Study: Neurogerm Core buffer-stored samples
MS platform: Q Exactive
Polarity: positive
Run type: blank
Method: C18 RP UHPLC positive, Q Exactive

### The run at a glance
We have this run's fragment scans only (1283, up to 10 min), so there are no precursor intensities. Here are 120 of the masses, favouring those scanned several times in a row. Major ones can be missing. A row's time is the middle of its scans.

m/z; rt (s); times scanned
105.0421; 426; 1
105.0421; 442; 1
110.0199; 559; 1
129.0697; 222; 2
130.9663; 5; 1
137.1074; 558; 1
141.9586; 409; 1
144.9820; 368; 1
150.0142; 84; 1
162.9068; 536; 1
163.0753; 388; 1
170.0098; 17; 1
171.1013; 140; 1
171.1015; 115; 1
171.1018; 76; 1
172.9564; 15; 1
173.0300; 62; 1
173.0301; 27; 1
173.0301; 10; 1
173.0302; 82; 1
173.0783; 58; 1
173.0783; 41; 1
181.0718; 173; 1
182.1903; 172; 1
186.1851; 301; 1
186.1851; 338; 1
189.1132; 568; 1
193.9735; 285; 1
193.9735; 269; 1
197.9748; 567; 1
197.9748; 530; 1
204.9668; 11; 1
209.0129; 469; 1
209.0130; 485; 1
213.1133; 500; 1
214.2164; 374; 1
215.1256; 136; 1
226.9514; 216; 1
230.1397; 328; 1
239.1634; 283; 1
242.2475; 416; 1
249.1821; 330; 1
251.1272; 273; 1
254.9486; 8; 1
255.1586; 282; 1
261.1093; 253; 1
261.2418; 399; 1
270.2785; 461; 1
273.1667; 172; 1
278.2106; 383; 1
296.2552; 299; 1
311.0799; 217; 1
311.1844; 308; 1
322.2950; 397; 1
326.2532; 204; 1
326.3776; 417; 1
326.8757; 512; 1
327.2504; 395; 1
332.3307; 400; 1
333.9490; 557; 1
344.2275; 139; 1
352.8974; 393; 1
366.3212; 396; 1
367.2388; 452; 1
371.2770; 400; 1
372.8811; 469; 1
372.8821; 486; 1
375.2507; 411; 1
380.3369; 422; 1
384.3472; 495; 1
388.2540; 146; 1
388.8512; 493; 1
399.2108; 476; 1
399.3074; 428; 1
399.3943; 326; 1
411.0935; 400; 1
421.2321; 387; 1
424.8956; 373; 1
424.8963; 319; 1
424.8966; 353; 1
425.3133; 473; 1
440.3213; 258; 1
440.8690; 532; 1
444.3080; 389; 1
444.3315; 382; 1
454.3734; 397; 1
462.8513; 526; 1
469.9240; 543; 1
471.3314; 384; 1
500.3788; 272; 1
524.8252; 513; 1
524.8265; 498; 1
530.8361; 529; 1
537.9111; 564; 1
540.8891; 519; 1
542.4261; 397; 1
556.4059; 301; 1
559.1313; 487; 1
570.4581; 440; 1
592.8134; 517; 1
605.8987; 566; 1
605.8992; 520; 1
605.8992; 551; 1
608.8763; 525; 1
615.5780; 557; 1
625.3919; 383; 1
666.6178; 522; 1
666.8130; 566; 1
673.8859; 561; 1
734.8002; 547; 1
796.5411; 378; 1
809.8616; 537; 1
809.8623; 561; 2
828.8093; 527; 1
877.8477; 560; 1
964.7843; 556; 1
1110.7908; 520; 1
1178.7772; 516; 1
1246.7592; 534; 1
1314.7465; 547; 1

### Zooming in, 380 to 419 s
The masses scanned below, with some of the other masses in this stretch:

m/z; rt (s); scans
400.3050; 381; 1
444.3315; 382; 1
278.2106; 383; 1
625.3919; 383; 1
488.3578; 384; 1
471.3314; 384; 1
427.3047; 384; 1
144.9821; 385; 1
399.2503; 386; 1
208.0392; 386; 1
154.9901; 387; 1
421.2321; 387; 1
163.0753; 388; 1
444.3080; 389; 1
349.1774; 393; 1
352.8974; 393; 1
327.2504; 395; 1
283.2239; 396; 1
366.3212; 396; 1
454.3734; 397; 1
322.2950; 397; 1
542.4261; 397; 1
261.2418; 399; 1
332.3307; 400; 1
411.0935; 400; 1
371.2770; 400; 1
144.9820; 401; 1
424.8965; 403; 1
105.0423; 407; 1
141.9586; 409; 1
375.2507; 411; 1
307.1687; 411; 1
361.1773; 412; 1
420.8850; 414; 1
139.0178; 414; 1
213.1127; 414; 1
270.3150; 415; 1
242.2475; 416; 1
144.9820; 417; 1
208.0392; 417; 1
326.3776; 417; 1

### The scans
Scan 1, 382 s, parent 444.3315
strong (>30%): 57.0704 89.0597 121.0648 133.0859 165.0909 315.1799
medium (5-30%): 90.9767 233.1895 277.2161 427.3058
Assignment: Likely CC(C)(C)CC(C)(C)c1ccc(OCCOCCOCCOCCOCCO)cc1 (C24H42O6, [M+NH4]+). Estimated probability 0.77.
Chance of each structure for C24H42O6 [M+NH4]+: CC(C)(C)CC(C)(C)c1ccc(OCCOCCOCCOCCOCCO)cc1 77%; none of these 23%
Peak formulas, by exact mass: 427.3058: C24H43O6+ (loss of NH3); 315.1799: C16H27O6+ from *c1ccc(OCCOCCOCCOCCOCCO)cc1; 233.1895: C16H25O+ from *CCOc1ccc(C(C)(C)CC(C)(C)C)cc1; 165.0909: C10H13O2+; 121.0648: C8H9O+; 57.0704: C4H9+ from *C(C)(C)C

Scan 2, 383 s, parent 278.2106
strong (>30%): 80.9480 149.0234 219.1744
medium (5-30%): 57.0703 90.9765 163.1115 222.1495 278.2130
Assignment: Best ion formula, uncertain: C17H28NO2+. Estimated probability 0.52.
Chance of each structure for C17H27NO2 [M+H]+: N-[(3,5-ditert-butyl-4-hydroxyphenyl)methyl]acetamide, CC(=O)NCc1cc(C(C)(C)C)c(O)c(C(C)(C)C)c1 44%; none of these 56%
Peak formulas, by exact mass: 278.2130: precursor; 222.1495: C13H20NO2+ (loss of C4H8); 219.1744: C15H23O+ (loss of C2H5NO); 163.1115: C11H15O+; 57.0703: C4H9+

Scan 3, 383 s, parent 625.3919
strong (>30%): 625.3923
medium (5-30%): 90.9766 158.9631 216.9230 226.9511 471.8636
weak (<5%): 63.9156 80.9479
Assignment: Ion formula C32H58NaO10+; adduct and structure open. This ion alone may not settle the call.

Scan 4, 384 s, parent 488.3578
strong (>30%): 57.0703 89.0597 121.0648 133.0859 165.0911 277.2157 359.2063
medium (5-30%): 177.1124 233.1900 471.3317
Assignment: Likely CC(C)(C)CC(C)(C)c1ccc(OCCOCCOCCOCCOCCOCCO)cc1 (C26H46O7, [M+NH4]+). Estimated probability 0.78.
Chance of each structure for C26H46O7 [M+NH4]+: CC(C)(C)CC(C)(C)c1ccc(OCCOCCOCCOCCOCCOCCO)cc1 78%; none of these 22%
Peak formulas, by exact mass: 471.3317: C26H47O7+ (loss of NH3); 359.2063: C18H31O7+ from *c1ccc(OCCOCCOCCOCCOCCOCCO)cc1; 233.1900: C16H25O+ from *CCOc1ccc(C(C)(C)CC(C)(C)C)cc1; 165.0911: C10H13O2+; 121.0648: C8H9O+; 57.0703: C4H9+ from *C(C)(C)C

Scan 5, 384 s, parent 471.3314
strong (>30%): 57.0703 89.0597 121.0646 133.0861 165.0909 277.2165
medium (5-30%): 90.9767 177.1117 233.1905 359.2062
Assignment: Comes out with scan 4, and the two masses fit one molecule, C26H46O7, as [M+NH4]+ there and [M+H]+ here. [M+H]+ of C26H46O7; best candidate, uncertain: CC(C)(C)CC(C)(C)c1ccc(OCCOCCOCCOCCOCCOCCO)cc1. Estimated probability 0.69. Class: Benzene and substituted derivatives.
Chance of each structure for C26H46O7 [M+H]+: CC(C)(C)CC(C)(C)c1ccc(OCCOCCOCCOCCOCCOCCO)cc1 69%; none of these 31%
Peak formulas, by exact mass: 359.2062: C18H31O7+; 277.2165: C18H29O2+; 233.1905: C16H25O+; 165.0909: C10H13O2+; 121.0646: C8H9O+; 57.0703: C4H9+

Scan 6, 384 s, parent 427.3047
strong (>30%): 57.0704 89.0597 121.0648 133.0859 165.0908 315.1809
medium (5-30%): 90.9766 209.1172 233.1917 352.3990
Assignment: Elutes with scan 1, and together they fit one molecule, C24H42O6, as [M+NH4]+ there and [M+H]+ here. [M+H]+ of C24H42O6; best candidate, uncertain: CC(C)(C)CC(C)(C)c1ccc(OCCOCCOCCOCCOCCO)cc1. Estimated probability 0.68.
Chance of each structure for C24H42O6 [M+H]+: CC(C)(C)CC(C)(C)c1ccc(OCCOCCOCCOCCOCCO)cc1 68%; none of these 32%
Peak formulas, by exact mass: 315.1809: C16H27O6+; 209.1172: C12H17O3+; 165.0908: C10H13O2+; 121.0648: C8H9O+; 57.0704: C4H9+

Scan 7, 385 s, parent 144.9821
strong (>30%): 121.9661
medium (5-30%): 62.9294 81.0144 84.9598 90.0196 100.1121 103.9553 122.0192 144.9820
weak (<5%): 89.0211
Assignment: Likely inorganic or metal-containing ion. This scan alone may not settle the call. Estimated probability 0.78.

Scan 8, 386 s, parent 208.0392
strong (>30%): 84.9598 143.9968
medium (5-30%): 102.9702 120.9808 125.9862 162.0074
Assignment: Reads as calcium adduct ion (CaC7H10N3O2+). Estimated probability 0.80.

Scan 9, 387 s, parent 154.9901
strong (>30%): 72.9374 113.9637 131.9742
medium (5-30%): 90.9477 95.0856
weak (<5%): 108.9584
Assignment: Likely inorganic or metal-containing ion. Estimated probability 0.80.

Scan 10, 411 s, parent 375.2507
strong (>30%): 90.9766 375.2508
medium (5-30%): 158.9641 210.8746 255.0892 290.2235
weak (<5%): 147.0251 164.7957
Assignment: Best ion formula, uncertain: C21H36NaO4+. This ion alone may not settle the call.

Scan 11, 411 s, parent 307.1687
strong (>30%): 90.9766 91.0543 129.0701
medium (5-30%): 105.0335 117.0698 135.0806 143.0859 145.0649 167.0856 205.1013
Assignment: Unassigned.

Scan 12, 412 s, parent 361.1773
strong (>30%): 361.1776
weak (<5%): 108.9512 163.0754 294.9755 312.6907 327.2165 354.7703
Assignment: Best ion formula, uncertain: C22H26NaO3+. This ion alone may not settle the call.

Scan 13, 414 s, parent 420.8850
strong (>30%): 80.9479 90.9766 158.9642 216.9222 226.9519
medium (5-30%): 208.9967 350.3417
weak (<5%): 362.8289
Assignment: Likely inorganic or metal-containing ion. Estimated probability 0.80.

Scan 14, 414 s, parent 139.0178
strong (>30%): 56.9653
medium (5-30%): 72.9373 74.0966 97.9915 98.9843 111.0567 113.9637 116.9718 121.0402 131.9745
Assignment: Likely inorganic or metal-containing ion. This scan alone may not settle the call. Estimated probability 0.78.

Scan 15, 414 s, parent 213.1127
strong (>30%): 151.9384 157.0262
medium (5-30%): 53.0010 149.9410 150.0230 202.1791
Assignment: Best ion formula, uncertain: C11H17O4+. This scan alone may not settle the call. Much of the strong signal is not assigned to this ion.

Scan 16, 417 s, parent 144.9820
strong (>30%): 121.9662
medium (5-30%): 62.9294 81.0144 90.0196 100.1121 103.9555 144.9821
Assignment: Likely inorganic or metal-containing ion. This scan alone may not settle the call. Estimated probability 0.75.

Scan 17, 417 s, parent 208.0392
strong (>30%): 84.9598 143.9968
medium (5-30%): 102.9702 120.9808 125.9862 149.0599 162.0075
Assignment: Reads as calcium adduct ion (CaC7H10N3O2+). Estimated probability 0.80.

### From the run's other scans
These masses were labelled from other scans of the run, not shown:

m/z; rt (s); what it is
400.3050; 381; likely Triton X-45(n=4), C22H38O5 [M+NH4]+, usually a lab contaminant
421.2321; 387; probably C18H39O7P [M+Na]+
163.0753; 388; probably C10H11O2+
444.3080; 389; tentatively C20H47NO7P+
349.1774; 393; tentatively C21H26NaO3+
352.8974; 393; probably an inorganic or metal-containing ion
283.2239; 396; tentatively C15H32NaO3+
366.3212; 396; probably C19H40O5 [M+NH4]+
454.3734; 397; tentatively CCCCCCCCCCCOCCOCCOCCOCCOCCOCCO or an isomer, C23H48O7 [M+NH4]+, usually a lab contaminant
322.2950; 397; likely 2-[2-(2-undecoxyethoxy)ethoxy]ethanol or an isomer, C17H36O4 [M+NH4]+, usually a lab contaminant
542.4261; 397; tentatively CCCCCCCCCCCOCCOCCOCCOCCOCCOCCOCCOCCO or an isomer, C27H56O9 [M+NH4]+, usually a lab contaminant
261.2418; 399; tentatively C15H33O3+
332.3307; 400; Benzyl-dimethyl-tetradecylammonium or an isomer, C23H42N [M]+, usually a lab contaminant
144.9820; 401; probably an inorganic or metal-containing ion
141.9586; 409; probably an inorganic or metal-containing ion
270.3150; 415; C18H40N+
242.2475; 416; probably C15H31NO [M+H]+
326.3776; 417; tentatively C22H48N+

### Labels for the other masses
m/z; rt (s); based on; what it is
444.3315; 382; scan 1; likely CC(C)(C)CC(C)(C)c1ccc(OCCOCCOCCOCCOCCO)cc1, C24H42O6 [M+NH4]+, usually a lab contaminant
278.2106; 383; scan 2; tentatively C17H28NO2+
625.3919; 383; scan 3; probably C32H58NaO10+
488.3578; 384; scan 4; likely CC(C)(C)CC(C)(C)c1ccc(OCCOCCOCCOCCOCCOCCO)cc1, C26H46O7 [M+NH4]+, usually a lab contaminant
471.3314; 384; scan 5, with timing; probably [M+H]+ of the molecule that gives 488.3578 (C26H46O7), usually a lab contaminant
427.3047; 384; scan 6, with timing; probably [M+H]+ of the molecule that gives 444.3315 (likely CC(C)(C)CC(C)(C)c1ccc(OCCOCCOCCOCCOCCO)cc1), usually a lab contaminant
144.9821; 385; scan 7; probably an inorganic or metal-containing ion
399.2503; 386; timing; probably [M+H]+ of the molecule that gives 421.2321 (C18H39O7P)
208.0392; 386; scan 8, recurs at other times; probably a calcium adduct ion (perhaps background, or a peak's tail)
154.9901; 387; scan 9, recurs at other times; probably an inorganic or metal-containing ion (perhaps background, or a peak's tail)
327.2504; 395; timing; probably [M+Na]+ of the molecule that gives 322.2950 (likely 2-[2-(2-undecoxyethoxy)ethoxy]ethanol or an isomer), usually a lab contaminant
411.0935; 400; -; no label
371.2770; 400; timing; probably [M+Na]+ of the molecule that gives 366.3212 (C19H40O5)
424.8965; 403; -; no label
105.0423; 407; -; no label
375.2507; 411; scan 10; tentatively C21H36NaO4+
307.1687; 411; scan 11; no label
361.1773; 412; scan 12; tentatively C22H26NaO3+
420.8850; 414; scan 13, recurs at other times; probably an inorganic or metal-containing ion (perhaps background, or a peak's tail)
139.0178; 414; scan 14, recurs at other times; probably an inorganic or metal-containing ion (perhaps background, or a peak's tail)
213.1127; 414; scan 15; tentatively C11H17O4+ (the spectrum may be mixed)
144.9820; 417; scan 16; probably an inorganic or metal-containing ion
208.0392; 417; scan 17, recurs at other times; probably a calcium adduct ion (perhaps background, or a peak's tail)

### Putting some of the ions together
- At 382 s, 2 masses probably come from one molecule, likely CC(C)(C)CC(C)(C)c1ccc(OCCOCCOCCOCCOCCO)cc1 (C24H42O6), usually a lab contaminant: 444.3315 [M+NH4]+ and 427.3047 [M+H]+.
- At 384 s, 2 masses probably come from one molecule, likely CC(C)(C)CC(C)(C)c1ccc(OCCOCCOCCOCCOCCOCCO)cc1 (C26H46O7), usually a lab contaminant: 488.3578 [M+NH4]+ and 471.3314 [M+H]+.
- At 387 s, 2 masses probably come from one molecule, C18H39O7P: 421.2321 [M+Na]+ and 399.2503 [M+H]+.
- At 396 s, 2 masses probably come from one molecule, C19H40O5: 366.3212 [M+NH4]+ and 371.2770 [M+Na]+.
- At 397 s, 2 masses probably come from one molecule, likely 2-[2-(2-undecoxyethoxy)ethoxy]ethanol or an isomer (C17H36O4), usually a lab contaminant: 322.2950 [M+NH4]+ and 327.2504 [M+Na]+.